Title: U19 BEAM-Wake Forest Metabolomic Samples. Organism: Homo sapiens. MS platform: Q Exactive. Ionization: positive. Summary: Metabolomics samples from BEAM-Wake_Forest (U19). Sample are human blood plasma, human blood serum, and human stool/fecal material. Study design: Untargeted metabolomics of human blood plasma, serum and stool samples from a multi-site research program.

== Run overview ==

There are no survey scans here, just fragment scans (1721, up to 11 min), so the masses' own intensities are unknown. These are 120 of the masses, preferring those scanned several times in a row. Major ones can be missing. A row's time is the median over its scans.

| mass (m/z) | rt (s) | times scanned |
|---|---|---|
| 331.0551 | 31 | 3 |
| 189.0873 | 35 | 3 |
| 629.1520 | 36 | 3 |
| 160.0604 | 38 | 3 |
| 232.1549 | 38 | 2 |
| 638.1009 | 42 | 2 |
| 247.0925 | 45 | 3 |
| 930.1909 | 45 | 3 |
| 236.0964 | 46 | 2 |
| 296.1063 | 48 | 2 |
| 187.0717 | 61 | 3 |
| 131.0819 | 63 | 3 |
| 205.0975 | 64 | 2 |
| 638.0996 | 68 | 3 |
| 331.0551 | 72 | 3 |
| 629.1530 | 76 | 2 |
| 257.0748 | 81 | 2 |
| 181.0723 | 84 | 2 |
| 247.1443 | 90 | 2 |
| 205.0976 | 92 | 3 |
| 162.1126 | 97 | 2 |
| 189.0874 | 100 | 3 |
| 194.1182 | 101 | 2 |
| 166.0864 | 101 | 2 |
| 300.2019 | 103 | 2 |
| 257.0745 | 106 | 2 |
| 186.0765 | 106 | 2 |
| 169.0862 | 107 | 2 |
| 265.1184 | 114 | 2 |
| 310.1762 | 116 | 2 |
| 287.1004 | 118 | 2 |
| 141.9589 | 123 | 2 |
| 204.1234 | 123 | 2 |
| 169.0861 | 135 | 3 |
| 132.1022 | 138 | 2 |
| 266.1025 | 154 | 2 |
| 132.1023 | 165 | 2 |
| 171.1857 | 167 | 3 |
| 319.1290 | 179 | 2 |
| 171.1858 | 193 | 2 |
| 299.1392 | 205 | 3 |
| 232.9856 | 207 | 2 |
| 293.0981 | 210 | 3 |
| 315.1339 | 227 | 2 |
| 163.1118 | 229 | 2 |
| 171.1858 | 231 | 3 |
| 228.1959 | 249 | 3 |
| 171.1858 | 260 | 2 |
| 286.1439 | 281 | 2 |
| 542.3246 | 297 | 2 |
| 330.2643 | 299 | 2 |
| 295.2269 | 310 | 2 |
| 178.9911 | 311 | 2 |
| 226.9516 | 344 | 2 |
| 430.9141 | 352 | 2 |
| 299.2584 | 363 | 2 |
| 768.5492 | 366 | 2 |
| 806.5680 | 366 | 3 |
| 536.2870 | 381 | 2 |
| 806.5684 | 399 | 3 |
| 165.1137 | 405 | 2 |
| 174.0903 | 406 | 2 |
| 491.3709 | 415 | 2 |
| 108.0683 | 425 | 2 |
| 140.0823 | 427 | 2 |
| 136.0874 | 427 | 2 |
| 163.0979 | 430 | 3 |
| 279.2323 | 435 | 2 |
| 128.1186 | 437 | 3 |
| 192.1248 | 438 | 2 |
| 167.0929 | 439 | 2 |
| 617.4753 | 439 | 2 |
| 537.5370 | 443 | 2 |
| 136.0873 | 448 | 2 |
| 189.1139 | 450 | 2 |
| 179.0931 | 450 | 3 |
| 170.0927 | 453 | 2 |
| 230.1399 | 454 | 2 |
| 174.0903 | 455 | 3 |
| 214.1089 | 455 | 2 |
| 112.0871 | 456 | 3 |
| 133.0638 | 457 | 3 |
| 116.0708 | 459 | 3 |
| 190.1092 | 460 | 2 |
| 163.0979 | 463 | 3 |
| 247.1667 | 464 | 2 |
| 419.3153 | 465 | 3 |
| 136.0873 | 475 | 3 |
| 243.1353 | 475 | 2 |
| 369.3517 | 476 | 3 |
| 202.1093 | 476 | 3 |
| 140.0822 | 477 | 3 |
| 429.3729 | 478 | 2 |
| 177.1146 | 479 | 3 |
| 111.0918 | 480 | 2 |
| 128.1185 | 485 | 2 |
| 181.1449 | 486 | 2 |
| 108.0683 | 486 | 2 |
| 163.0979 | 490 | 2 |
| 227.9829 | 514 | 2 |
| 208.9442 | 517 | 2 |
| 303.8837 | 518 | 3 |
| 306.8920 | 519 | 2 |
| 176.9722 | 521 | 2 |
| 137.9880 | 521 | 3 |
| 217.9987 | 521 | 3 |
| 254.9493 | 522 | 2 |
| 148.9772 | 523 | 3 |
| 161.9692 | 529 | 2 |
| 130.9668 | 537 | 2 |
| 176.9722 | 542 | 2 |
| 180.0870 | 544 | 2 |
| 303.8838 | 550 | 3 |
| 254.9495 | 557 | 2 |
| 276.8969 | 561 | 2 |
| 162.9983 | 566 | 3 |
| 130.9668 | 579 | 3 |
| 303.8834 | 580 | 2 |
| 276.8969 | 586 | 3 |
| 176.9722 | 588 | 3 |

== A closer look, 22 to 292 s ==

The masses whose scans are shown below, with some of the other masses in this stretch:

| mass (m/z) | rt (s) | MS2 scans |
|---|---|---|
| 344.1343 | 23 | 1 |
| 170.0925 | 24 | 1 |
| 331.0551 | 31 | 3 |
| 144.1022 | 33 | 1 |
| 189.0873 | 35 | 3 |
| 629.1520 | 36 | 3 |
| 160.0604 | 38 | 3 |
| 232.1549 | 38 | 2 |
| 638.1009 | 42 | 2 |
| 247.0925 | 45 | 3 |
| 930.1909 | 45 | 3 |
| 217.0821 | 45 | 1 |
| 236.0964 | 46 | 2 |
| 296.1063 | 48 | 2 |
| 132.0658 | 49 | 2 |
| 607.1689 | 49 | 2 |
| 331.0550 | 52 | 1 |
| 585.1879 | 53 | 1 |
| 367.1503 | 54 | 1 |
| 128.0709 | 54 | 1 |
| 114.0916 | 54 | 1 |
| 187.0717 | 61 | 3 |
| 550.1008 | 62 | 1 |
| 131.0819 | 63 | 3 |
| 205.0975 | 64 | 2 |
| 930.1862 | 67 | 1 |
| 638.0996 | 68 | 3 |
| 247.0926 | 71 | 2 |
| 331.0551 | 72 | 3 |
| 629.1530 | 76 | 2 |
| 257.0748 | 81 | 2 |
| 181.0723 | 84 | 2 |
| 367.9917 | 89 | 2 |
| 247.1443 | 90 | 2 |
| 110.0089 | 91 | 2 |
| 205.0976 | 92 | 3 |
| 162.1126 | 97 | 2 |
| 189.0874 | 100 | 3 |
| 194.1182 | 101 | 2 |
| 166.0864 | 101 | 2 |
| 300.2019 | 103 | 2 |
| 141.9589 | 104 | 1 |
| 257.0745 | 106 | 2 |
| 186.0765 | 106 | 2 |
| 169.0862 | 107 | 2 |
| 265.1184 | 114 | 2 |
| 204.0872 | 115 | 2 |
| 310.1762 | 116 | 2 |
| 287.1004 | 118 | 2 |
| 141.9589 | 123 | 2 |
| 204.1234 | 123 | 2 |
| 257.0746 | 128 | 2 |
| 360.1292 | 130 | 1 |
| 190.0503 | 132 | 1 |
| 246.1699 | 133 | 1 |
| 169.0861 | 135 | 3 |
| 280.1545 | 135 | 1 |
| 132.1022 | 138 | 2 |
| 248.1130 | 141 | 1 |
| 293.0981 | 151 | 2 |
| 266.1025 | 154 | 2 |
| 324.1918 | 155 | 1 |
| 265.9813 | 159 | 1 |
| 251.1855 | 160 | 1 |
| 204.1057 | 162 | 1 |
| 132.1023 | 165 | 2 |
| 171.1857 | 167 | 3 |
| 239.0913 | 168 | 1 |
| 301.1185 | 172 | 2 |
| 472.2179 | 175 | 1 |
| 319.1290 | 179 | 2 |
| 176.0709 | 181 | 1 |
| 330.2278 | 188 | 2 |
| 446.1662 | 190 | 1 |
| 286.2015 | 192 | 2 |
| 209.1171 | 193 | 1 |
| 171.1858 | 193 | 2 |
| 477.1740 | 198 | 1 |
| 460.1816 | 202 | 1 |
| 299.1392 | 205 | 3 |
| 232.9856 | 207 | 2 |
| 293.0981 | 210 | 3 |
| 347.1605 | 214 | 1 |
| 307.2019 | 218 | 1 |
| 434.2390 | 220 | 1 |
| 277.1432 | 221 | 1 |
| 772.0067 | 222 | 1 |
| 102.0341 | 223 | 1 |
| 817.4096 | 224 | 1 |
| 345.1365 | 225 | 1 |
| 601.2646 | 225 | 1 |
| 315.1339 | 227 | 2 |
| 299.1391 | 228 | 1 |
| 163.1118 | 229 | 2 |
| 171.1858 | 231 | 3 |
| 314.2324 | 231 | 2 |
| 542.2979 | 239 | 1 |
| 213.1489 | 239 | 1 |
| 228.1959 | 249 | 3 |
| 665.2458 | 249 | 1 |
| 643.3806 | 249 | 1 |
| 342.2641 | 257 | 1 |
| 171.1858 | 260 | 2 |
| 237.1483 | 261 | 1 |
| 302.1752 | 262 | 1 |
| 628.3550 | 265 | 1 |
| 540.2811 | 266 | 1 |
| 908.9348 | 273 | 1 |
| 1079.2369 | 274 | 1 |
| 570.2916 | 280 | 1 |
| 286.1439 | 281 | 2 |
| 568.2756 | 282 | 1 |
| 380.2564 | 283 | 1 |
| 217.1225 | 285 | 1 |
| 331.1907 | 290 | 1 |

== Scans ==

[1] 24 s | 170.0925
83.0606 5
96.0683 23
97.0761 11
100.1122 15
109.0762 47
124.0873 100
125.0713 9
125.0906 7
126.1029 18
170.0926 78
Likely formula C7H11N3O2 ([M+H]+, ion C7H12N3O2+).
Peak formulas, by exact mass:
  83.0606 C4H7N2+ (C3H5NO2 lost)
  97.0761 C5H9N2+ (C2H3NO2 lost)
  109.0762 C6H9N2+ (CH3NO2 lost)
  124.0873 C6H10N3+ (CH2O2 lost)
  125.0713 C6H9N2O+ (CH3NO lost)
  126.1029 C6H12N3+ (CO2 lost)
  170.0926 C7H12N3O2+ precursor

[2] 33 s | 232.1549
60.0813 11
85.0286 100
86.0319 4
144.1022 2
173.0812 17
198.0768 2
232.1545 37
[M+H]+ of CAR 4:0, C11H21NO4; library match, given at the level the spectrum supports.
Peak formulas, by exact mass:
  60.0813 C3H10N+
  85.0286 C4H5O2+
  144.1022 C7H14NO2+ (C4H8O2 lost)
  173.0812 C8H13O4+ (C3H9N lost)
  232.1545 C11H22NO4+ precursor

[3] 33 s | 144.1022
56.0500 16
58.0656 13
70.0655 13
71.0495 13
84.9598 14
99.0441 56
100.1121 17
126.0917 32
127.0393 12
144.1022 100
Composition C7H14NO2+; not identified further.
Peak formulas, by exact mass:
  56.0500 C3H6N+ (C4H8O2 lost)
  58.0656 C3H8N+ (C4H6O2 lost)
  70.0655 C4H8N+ (C3H6O2 lost)
  71.0495 C4H7O+ (C3H7NO lost)
  99.0441 C5H7O2+ (C2H7N lost)
  100.1121 C6H14N+ (CO2 lost)
  126.0917 C7H12NO+ (H2O lost)
  144.1022 C7H14NO2+ precursor

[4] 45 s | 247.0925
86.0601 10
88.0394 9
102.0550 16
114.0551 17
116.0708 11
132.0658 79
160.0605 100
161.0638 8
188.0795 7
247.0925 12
Composition C9H15N2O6+; not identified further. Class: Carboxylic acids and derivatives.
Structure candidates, most likely first:
  O=C(O)CN(CO)CCN(CC(=O)O)CC(=O)O as [M+H-H2O]+: 0.17
  C=[N+](CCN(CC(=O)O)CC(=O)O)CC(=O)O as [M]+: 0.06
  not listed: 0.77
Peak formulas, by exact mass:
  86.0601 C4H8NO+
  88.0394 C3H6NO2+
  102.0550 C4H8NO2+
  114.0551 C5H8NO2+
  116.0708 C5H10NO2+
  132.0658 C5H10NO3+
  160.0605 C6H10NO4+ (C3H5NO2 lost)
  247.0925 C9H15N2O6+ precursor

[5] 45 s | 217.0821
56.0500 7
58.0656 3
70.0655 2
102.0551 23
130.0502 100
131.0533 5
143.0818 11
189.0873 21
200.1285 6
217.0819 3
Composition C8H13N2O5+; not identified further. Class: Carboxylic acids and derivatives.
Peak formulas, by exact mass:
  56.0500 C3H6N+
  102.0551 C4H8NO2+
  130.0502 C5H8NO3+ (C3H5NO2 lost)
  143.0818 C6H11N2O2+ (C2H2O3 lost)
  189.0873 C7H13N2O4+ (CO lost)
  217.0819 C8H13N2O5+ precursor

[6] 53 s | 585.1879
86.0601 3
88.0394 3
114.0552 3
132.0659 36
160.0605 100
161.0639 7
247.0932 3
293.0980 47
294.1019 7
Composition C20H33N4O16+; not identified further. Class: Carboxylic acids and derivatives.
Peak formulas, by exact mass:
  132.0659 C5H10NO3+
  160.0605 C6H10NO4+
  293.0980 C10H17N2O8+

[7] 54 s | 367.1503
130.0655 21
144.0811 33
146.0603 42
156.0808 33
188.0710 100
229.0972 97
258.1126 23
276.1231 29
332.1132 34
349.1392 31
Tentative: 1-beta-D-Glucopyranosyl-L-tryptophan (C17H22N2O7, [M+H]+), c12ccccc1c(CC(N)C(=O)O)cn2C1OC(CO)C(O)C(O)C1O, or a close isomer.
Peak formulas, by exact mass:
  130.0655 C9H8N+
  144.0811 C10H10N+
  146.0603 C9H8NO+
  156.0808 C11H10N+
  188.0710 C11H10NO2+
  229.0972 C13H13N2O2+
  258.1126 C15H16NO3+
  276.1231 C15H18NO4+ (C2H5NO3 lost)
  332.1132 C17H18NO6+ (H2O + NH3 lost)

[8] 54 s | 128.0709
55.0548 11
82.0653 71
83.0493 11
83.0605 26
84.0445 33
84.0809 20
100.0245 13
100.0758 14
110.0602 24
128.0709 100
Composition C6H10NO2+; not identified further.
Peak formulas, by exact mass:
  55.0548 C4H7+ (C2H3NO2 lost)
  82.0653 C5H8N+ (CH2O2 lost)
  83.0493 C5H7O+ (CH3NO lost)
  84.0445 C4H6NO+ (C2H4O lost)
  84.0809 C5H10N+ (CO2 lost)
  100.0758 C5H10NO+ (CO lost)
  110.0602 C6H8NO+ (H2O lost)
  128.0709 C6H10NO2+ precursor

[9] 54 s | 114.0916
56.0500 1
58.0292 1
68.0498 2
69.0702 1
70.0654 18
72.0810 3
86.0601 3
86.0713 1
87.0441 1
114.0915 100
Composition C6H12NO+; not identified further.
Structure candidates for C6H13NO2 [M+H-H2O]+, most likely first:
  Aminocaproic acid, NCCCCCC(=O)O: 0.13
  5-amino-3-methylpentanoic acid, CC(CCN)CC(=O)O: 0.04
  not listed: 0.83
Peak formulas, by exact mass:
  56.0500 C3H6N+ (C3H6O lost)
  58.0292 C2H4NO+ (C4H8 lost)
  68.0498 C4H6N+ (C2H6O lost)
  69.0702 C5H9+ (CH3NO lost)
  70.0654 C4H8N+ (C2H4O lost)
  72.0810 C4H10N+ (C2H2O lost)
  86.0601 C4H8NO+ (C2H4 lost)
  114.0915 C6H12NO+ precursor

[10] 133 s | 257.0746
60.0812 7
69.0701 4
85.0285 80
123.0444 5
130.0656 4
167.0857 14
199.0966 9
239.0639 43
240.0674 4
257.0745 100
Composition C8H14N2NaO6+; not identified further. May be an in-source fragment.
Peak formulas, by exact mass:
  60.0812 C3H10N+
  69.0701 C5H9+
  85.0285 C4H5O2+
  123.0444 C7H7O2+
  239.0639 C8H12N2NaO5+ (H2O lost)
  257.0745 C8H14N2NaO6+ precursor

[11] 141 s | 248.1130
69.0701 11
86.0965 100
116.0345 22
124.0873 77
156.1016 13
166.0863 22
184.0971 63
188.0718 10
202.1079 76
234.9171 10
Likely formula C10H17NO6 ([M+H]+, ion C10H18NO6+). Class: Carboxylic acids and derivatives.
Peak formulas, by exact mass:
  69.0701 C5H9+
  86.0965 C5H12N+
  116.0345 C4H6NO3+
  156.1016 C8H14NO2+ (C2H4O4 lost)
  166.0863 C9H12NO2+
  184.0971 C9H14NO3+ (CH2O2 + H2O lost)
  202.1079 C9H16NO4+ (CH2O2 lost)

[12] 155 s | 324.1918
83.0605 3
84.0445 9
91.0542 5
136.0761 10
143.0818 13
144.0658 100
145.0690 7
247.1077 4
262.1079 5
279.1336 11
Tentative composition C16H26N3O4+. This ion alone may not settle the call.
Peak formulas, by exact mass:
  84.0445 C4H6NO+
  91.0542 C7H7+
  136.0761 C8H10NO+
  143.0818 C6H11N2O2+
  144.0658 C6H10NO3+
  247.1077 C13H15N2O3+
  279.1336 C14H19N2O4+ (C2H7N lost)

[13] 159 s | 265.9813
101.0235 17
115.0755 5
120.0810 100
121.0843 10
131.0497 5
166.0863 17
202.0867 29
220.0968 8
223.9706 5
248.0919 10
Tentative composition C11H9BrNO2+. This ion alone may not settle the call. Some main peaks are unassigned, so the spectrum may be mixed.

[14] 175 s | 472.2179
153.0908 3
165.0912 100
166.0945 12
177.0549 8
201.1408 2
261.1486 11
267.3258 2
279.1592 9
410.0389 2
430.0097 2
Likely alpha-CEHC glucuronide, Cc1c(C)c2c(c(C)c1OC1OC(C(=O)O)C(O)C(O)C1O)CCC(C)(CCC(=O)O)O2 or a close isomer (C22H30O10, [M+NH4]+). Class: Organooxygen compounds.
Structure candidates for C22H30O10 [M+NH4]+, most likely first:
  alpha-CEHC glucuronide, Cc1c(C)c2c(c(C)c1OC1OC(C(=O)O)C(O)C(O)C1O)CCC(C)(CCC(=O)O)O2: 0.35
  not listed: 0.65
Peak formulas, by exact mass:
  165.0912 C10H13O2+
  177.0549 C10H9O3+
  261.1486 C16H21O3+
  279.1592 C16H23O4+

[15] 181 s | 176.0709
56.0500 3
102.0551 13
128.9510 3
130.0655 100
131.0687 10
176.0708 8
Likely formula C10H9NO2 ([M+H]+, ion C10H10NO2+).
Structure candidates for C10H9NO2 [M+H]+, most likely first:
  Indole-3-acetic acid, O=C(O)Cc1c[nH]c2ccccc12: 0.27
  not listed: 0.73
Peak formulas, by exact mass:
  130.0655 C9H8N+ (CH2O2 lost)
  176.0708 C10H10NO2+ precursor

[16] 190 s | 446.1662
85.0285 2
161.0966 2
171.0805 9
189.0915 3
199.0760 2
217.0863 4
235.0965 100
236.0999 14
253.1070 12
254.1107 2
Likely formula C19H24O11 ([M+NH4]+, ion C19H28NO11+). Class: Organooxygen compounds.
Peak formulas, by exact mass:
  171.0805 C12H11O+
  235.0965 C13H15O4+
  253.1070 C13H17O5+

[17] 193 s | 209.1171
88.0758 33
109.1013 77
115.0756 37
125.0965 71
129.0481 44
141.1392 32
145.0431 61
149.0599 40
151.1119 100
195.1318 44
Fragments with one fitting formula: 151.1119 C10H15O+, 125.0965 C8H13O+, 115.0756 C6H11O2+, 109.1013 C8H13+, 88.0758 C4H10NO+.

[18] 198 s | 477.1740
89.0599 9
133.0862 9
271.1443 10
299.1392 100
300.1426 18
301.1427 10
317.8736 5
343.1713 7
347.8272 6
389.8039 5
Composition C22H30NaO10+; not identified further. This ion alone may not settle the call.

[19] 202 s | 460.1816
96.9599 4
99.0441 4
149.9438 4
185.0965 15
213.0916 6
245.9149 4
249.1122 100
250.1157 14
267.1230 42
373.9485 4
Likely formula C20H26O11 ([M+NH4]+, ion C20H30NO11+).
Peak formulas, by exact mass:
  99.0441 C5H7O2+
  185.0965 C13H13O+
  213.0916 C14H13O2+
  249.1122 C14H17O4+
  267.1230 C14H19O5+

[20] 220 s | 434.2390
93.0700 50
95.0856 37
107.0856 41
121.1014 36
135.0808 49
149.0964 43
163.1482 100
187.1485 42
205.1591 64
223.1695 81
Likely formula C20H32O9 ([M+NH4]+, ion C20H36NO9+).
Peak formulas, by exact mass:
  93.0700 C7H9+
  95.0856 C7H11+
  107.0856 C8H11+
  121.1014 C9H13+
  135.0808 C9H11O+
  149.0964 C10H13O+
  163.1482 C12H19+
  187.1485 C14H19+
  205.1591 C14H21O+
  223.1695 C14H23O2+

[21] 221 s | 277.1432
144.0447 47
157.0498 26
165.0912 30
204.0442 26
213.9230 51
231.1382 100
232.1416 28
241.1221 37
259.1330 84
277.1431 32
Tentative composition C16H21O4+. A better scan would help confirm this.
Structure candidates, most likely first:
  CC1=C(C)C(=O)C(CCC2(C)CCC(=O)O2)=C(C)C1=O as [M+H]+: 0.14
  Tocopheronic acid, CC1=C(C)C(=O)C(CCC(C)(O)CCC(=O)O)=C(C)C1=O as [M+H-H2O]+: 0.09
  CC(=CCC1=C(C)C(=O)C(C)=C(C)C1=O)CCC(=O)O as [M+H]+: 0.08
  not listed: 0.69
Peak formulas, by exact mass:
  157.0498 C7H9O4+
  165.0912 C10H13O2+
  231.1382 C15H19O2+ (CH2O2 lost)
  241.1221 C16H17O2+ (2 H2O lost)
  259.1330 C16H19O3+ (H2O lost)
  277.1431 C16H21O4+ precursor

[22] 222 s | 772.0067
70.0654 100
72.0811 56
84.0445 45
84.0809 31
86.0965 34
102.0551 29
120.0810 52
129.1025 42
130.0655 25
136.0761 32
Fragments with one fitting formula: 136.0761 C8H10NO+, 130.0655 C9H8N+, 129.1025 C6H13N2O+, 120.0810 C8H10N+, 102.0551 C4H8NO2+, 86.0965 C5H12N+, 84.0809 C5H10N+, 84.0445 C4H6NO+, 72.0811 C4H10N+, 70.0654 C4H8N+.

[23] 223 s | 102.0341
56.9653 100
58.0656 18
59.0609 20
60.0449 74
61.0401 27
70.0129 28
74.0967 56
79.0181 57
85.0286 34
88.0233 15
Not annotated.

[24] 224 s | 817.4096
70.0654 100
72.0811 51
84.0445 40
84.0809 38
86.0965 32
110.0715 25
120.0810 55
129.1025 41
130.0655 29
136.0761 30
Fragments with one fitting formula: 136.0761 C8H10NO+, 130.0655 C9H8N+, 129.1025 C6H13N2O+, 120.0810 C8H10N+, 110.0715 C5H8N3+, 86.0965 C5H12N+, 84.0809 C5H10N+, 84.0445 C4H6NO+, 72.0811 C4H10N+, 70.0654 C4H8N+.

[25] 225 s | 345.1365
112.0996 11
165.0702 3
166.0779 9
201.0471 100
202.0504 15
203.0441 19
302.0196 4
[M+H]+ of C19H21ClN2O2, probably De(carboxymethoxy) cetirizine acetic acid, O=C(O)CN1CCN(C(c2ccccc2)c2ccc(Cl)cc2)CC1. Class: Benzene and substituted derivatives. A better scan would help confirm this.
Structure candidates for C19H21ClN2O2 [M+H]+, most likely first:
  De(carboxymethoxy) cetirizine acetic acid, O=C(O)CN1CCN(C(c2ccccc2)c2ccc(Cl)cc2)CC1: 0.73
  not listed: 0.27
Peak formulas, by exact mass:
  201.0471 C13H10Cl+ from *C(c1ccccc1)c1ccc(Cl)cc1

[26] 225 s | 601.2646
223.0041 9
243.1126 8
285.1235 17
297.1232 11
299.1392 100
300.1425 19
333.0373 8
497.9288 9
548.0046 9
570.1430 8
Likely formula C33H36N4O7 ([M+H]+, ion C33H37N4O7+). Class: Tetrapyrroles and derivatives. A better scan would help confirm this.
Structure candidates for C33H36N4O7 [M+H]+, most likely first:
  C=CC1=C(C)C(=Cc2[nH]c(Cc3[nH]c(C=C4NC(=O)C(C)=C4C=C)c(C)c3CCC(=O)O)c(CCC(=O)O)c2C)[NH+]([O-])C1=O: 0.04
  C=CC1=C(C)C(=Cc2[nH]c(Cc3[nH]c(C4OC45NC(=O)C(C)=C5C=C)c(C)c3CCC(=O)O)c(CCC(=O)O)c2C)NC1=O: 0.03
  C=CC1=C(C)C(=Cc2[nH]c(Cc3[nH]c(C=C4NC(=O)C(C)=C4C4CO4)c(C)c3CCC(=O)O)c(CCC(=O)O)c2C)NC1=O (in silico): 0.03
  not listed: 0.90
Peak formulas, by exact mass:
  243.1126 C14H15N2O2+
  285.1235 C16H17N2O3+
  297.1232 C17H17N2O3+
  299.1392 C17H19N2O3+

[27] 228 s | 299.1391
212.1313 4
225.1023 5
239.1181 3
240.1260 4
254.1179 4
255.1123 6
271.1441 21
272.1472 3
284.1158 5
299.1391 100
Tentative composition C17H19N2O3+.
Peak formulas, by exact mass:
  212.1313 C14H16N2+•
  225.1023 C14H13N2O+ (C3H6O2 lost)
  239.1181 C15H15N2O+ (C2H4O2 lost)
  240.1260 C15H16N2O+•
  254.1179 C16H16NO2+ (CH3NO lost)
  255.1123 C15H15N2O2+ (C2H4O lost)
  271.1441 C16H19N2O2+ (CO lost)
  284.1158 C16H16N2O3+•
  299.1391 C17H19N2O3+ precursor

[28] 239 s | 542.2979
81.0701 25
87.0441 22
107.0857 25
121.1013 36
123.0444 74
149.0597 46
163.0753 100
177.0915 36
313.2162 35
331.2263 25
Fragments with one fitting formula: 123.0444 C7H7O2+, 121.1013 C9H13+, 107.0857 C8H11+, 87.0441 C4H7O2+, 81.0701 C6H9+. Ranked ion formulas (unconfirmed): C27H44NO10+ 0.23.

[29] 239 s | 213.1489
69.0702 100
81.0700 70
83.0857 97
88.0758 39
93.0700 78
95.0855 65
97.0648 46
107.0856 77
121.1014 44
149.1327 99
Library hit: Dodecanedioic acid; C12H22O4; [M+H-H2O]+; O=C(O)CCCCCCCCCCC(=O)O. Branching and double-bond position are not determined by this spectrum. Compound class: Lipids and lipid-like molecules > Fatty Acyls.
Peak formulas, by exact mass:
  69.0702 C5H9+
  81.0700 C6H9+
  83.0857 C6H11+
  93.0700 C7H9+
  95.0855 C7H11+
  97.0648 C6H9O+
  107.0856 C8H11+
  121.1014 C9H13+ (C3H8O3 lost)
  149.1327 C11H17+ (CH2O2 + H2O lost)

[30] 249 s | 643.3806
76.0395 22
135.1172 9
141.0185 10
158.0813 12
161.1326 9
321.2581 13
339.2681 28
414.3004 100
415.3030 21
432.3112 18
Likely formula C32H51NO11 ([M+NH4]+, ion C32H55N2O11+). Class: Steroids and steroid derivatives.
Peak formulas, by exact mass:
  76.0395 C2H6NO2+
  135.1172 C10H15+
  141.0185 C6H5O4+
  158.0813 C7H12NO3+
  161.1326 C12H17+
  321.2581 C24H33+
  339.2681 C24H35O+
  414.3004 C26H40NO3+
  432.3112 C26H42NO4+

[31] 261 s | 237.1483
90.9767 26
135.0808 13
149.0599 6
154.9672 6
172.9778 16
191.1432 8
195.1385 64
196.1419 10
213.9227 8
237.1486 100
Composition C14H21O3+; not identified further.
Peak formulas, by exact mass:
  135.0808 C9H11O+
  149.0599 C9H9O2+ (C5H12O lost)
  191.1432 C13H19O+ (CH2O2 lost)
  195.1385 C12H19O2+ (C2H2O lost)
  237.1486 C14H21O3+ precursor

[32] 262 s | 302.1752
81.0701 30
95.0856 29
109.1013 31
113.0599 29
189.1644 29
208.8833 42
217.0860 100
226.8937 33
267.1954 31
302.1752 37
Composition C18H24NO3+; not identified further.
Peak formulas, by exact mass:
  81.0701 C6H9+
  95.0856 C7H11+
  109.1013 C8H13+
  113.0599 C6H9O2+
  189.1644 C14H21+
  217.0860 C13H13O3+ (C5H11N lost)
  302.1752 C18H24NO3+ precursor

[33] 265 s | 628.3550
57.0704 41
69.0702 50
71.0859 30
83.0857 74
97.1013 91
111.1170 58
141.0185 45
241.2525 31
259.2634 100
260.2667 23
Likely formula C28H50O14 ([M+NH4]+, ion C28H54NO14+).
Peak formulas, by exact mass:
  57.0704 C4H9+
  69.0702 C5H9+
  71.0859 C5H11+
  83.0857 C6H11+
  97.1013 C7H13+
  111.1170 C8H15+
  141.0185 C6H5O4+
  241.2525 C16H33O+
  259.2634 C16H35O2+

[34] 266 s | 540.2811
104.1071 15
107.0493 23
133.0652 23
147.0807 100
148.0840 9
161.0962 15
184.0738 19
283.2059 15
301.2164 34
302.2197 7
Fragments with one fitting formula: 107.0493 C7H7O+, 104.1071 C5H14NO+.

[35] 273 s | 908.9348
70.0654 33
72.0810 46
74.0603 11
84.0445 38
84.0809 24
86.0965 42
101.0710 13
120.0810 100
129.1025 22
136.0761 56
Fragments with one fitting formula: 136.0761 C8H10NO+, 129.1025 C6H13N2O+, 120.0810 C8H10N+, 101.0710 C4H9N2O+, 86.0965 C5H12N+, 84.0809 C5H10N+, 84.0445 C4H6NO+, 74.0603 C3H8NO+, 72.0810 C4H10N+, 70.0654 C4H8N+.

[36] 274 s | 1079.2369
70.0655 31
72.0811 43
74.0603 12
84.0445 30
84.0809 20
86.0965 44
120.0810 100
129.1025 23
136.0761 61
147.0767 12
Fragments with one fitting formula: 147.0767 C5H11N2O3+, 136.0761 C8H10NO+, 129.1025 C6H13N2O+, 120.0810 C8H10N+, 86.0965 C5H12N+, 84.0809 C5H10N+, 84.0445 C4H6NO+, 74.0603 C3H8NO+, 72.0811 C4H10N+, 70.0655 C4H8N+.

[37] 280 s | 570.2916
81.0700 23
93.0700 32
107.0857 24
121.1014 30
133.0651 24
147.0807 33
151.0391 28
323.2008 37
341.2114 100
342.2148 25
Likely formula C28H40O11 ([M+NH4]+, ion C28H44NO11+).
Peak formulas, by exact mass:
  81.0700 C6H9+
  93.0700 C7H9+
  107.0857 C8H11+
  121.1014 C9H13+
  133.0651 C9H9O+
  147.0807 C10H11O+
  151.0391 C8H7O3+
  341.2114 C22H29O3+

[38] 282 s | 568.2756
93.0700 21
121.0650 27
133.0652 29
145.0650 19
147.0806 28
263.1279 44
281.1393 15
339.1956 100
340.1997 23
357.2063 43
Likely formula C28H38O11 ([M+NH4]+, ion C28H42NO11+).
Peak formulas, by exact mass:
  93.0700 C7H9+
  121.0650 C8H9O+
  133.0652 C9H9O+
  145.0650 C10H9O+
  147.0806 C10H11O+
  263.1279 C15H19O4+
  281.1393 C15H21O5+
  339.1956 C22H27O3+
  357.2063 C22H29O4+

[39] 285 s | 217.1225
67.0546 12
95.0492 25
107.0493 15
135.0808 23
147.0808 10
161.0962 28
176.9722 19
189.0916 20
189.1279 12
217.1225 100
Composition C14H17O2+; not identified further.
Peak formulas, by exact mass:
  67.0546 C5H7+
  95.0492 C6H7O+
  107.0493 C7H7O+
  135.0808 C9H11O+ (C5H6O lost)
  147.0808 C10H11O+ (C4H6O lost)
  161.0962 C11H13O+ (C3H4O lost)
  189.0916 C12H13O2+ (C2H4 lost)
  189.1279 C13H17O+ (CO lost)
  217.1225 C14H17O2+ precursor

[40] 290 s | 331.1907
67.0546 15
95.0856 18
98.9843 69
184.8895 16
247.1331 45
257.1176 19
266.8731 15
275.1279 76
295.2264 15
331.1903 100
Likely formula C20H26O4 ([M+H]+, ion C20H27O4+).
Peak formulas, by exact mass:
  67.0546 C5H7+
  95.0856 C7H11+
  247.1331 C15H19O3+ (C5H8O lost)
  257.1176 C16H17O3+ (C4H10O lost)
  275.1279 C16H19O4+ (C4H8 lost)
  331.1903 C20H27O4+ precursor

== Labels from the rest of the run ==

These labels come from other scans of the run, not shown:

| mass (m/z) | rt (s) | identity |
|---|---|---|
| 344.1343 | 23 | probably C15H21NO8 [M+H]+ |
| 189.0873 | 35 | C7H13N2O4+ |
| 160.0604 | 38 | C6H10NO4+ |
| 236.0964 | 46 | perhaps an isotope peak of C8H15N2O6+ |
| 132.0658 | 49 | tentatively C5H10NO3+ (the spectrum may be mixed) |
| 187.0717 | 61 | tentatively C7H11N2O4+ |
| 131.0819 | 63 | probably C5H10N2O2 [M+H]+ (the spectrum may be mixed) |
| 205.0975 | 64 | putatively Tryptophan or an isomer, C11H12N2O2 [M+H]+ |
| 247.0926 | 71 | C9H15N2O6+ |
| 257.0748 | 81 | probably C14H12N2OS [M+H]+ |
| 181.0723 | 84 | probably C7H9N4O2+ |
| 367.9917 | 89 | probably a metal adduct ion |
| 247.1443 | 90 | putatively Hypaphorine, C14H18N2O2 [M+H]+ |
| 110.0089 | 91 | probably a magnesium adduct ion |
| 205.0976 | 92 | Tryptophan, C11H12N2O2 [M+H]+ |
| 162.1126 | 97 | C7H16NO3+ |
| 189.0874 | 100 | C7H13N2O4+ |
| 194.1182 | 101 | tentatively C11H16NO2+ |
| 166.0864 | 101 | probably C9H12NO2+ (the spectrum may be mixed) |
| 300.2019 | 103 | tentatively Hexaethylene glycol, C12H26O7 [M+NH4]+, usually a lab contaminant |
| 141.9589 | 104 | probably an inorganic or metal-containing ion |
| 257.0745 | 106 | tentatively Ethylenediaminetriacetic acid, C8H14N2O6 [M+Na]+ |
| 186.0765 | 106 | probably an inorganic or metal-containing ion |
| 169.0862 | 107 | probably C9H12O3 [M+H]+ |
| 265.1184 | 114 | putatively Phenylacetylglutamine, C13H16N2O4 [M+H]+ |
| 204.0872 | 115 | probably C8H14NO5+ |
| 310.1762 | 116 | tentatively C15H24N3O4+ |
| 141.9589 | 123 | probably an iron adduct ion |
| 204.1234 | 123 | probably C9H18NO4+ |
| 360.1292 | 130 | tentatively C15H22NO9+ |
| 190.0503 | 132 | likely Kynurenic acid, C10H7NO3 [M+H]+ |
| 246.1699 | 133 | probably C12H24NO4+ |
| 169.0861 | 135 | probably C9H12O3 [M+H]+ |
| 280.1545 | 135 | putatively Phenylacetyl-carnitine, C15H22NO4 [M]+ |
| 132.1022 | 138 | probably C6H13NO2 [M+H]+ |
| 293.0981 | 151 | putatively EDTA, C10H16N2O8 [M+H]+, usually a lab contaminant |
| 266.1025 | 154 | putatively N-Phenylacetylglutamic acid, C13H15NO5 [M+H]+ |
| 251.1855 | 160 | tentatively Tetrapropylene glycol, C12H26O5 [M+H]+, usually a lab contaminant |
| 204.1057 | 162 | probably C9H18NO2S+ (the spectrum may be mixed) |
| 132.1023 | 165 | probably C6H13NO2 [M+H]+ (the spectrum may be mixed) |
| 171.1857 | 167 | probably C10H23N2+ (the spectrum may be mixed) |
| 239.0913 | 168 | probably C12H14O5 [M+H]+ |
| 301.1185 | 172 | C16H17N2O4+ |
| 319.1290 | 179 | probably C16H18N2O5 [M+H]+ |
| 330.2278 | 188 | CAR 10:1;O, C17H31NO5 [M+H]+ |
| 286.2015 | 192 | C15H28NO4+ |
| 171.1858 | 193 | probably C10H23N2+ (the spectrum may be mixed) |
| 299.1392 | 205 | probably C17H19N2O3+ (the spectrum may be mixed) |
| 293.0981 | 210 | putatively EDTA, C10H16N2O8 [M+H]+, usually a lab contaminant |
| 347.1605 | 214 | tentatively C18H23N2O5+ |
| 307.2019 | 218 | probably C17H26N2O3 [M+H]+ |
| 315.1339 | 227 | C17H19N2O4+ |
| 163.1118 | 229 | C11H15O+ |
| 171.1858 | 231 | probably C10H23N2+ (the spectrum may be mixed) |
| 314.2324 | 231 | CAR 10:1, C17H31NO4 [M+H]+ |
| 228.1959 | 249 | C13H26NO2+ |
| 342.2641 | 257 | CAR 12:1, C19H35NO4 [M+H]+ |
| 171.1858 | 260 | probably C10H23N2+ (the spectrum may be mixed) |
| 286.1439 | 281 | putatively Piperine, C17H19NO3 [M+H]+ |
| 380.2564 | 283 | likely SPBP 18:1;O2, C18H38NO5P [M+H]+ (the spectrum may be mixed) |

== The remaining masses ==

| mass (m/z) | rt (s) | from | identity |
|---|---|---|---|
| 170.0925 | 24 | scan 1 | probably C7H11N3O2 [M+H]+ |
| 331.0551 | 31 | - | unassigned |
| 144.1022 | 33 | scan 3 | C7H14NO2+ |
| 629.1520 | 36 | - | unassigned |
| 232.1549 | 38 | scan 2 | putatively CAR 4:0, C11H21NO4 [M+H]+ |
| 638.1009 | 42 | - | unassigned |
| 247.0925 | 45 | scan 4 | C9H15N2O6+ |
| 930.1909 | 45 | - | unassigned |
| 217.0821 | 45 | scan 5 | C8H13N2O5+ |
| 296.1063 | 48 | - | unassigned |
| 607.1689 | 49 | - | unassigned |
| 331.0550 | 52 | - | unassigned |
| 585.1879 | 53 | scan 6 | C20H33N4O16+ |
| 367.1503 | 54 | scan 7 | tentatively 1-beta-D-Glucopyranosyl-L-tryptophan or an isomer, C17H22N2O7 [M+H]+ |
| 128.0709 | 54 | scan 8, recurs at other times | C6H10NO2+ (perhaps background, or a peak's tail) |
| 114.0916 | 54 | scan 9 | C6H12NO+ |
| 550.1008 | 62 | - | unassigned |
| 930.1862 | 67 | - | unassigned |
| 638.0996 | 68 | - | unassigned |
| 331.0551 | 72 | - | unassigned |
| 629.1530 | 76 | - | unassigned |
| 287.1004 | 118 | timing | probably [M+Na]+ of the molecule that gives 265.1184 (putatively Phenylacetylglutamine) |
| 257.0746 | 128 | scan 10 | probably C8H14N2NaO6+ |
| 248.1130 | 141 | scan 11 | probably C10H17NO6 [M+H]+ |
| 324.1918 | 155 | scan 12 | tentatively C16H26N3O4+ |
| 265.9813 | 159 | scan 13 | tentatively C11H9BrNO2+ (the spectrum may be mixed) |
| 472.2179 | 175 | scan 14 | likely alpha-CEHC glucuronide or an isomer, C22H30O10 [M+NH4]+ |
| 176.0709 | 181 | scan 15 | probably C10H9NO2 [M+H]+ |
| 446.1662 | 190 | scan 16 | probably C19H24O11 [M+NH4]+ |
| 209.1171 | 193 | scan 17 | unassigned |
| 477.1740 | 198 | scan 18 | probably C22H30NaO10+ |
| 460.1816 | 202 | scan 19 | probably C20H26O11 [M+NH4]+ |
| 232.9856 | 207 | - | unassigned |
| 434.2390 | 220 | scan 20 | probably C20H32O9 [M+NH4]+ |
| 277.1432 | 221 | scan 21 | tentatively C16H21O4+ |
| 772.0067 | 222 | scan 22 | unassigned |
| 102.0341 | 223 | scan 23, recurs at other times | unassigned (perhaps background, or a peak's tail) |
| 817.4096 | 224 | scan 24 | unassigned |
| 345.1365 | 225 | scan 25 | likely De(carboxymethoxy) cetirizine acetic acid, C19H21ClN2O2 [M+H]+ |
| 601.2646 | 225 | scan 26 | probably C33H36N4O7 [M+H]+ |
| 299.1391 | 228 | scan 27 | tentatively C17H19N2O3+ |
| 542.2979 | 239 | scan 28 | unassigned |
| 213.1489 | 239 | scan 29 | putatively Dodecanedioic acid or an isomer, C12H22O4 [M+H-H2O]+ |
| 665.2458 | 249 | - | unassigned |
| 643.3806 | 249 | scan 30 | probably C32H51NO11 [M+NH4]+ |
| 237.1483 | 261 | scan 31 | C14H21O3+ |
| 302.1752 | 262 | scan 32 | C18H24NO3+ |
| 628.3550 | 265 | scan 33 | probably C28H50O14 [M+NH4]+ |
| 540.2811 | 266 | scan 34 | unassigned |
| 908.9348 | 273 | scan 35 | unassigned |
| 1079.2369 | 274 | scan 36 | unassigned |
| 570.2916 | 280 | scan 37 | probably C28H40O11 [M+NH4]+ |
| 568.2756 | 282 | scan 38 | probably C28H38O11 [M+NH4]+ |
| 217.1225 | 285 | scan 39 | C14H17O2+ |
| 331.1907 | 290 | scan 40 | probably C20H26O4 [M+H]+ |

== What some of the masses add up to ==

- At 114 s, 2 masses probably come from one molecule, putatively Phenylacetylglutamine (C13H16N2O4): 265.1184 [M+H]+ and 287.1004 [M+Na]+.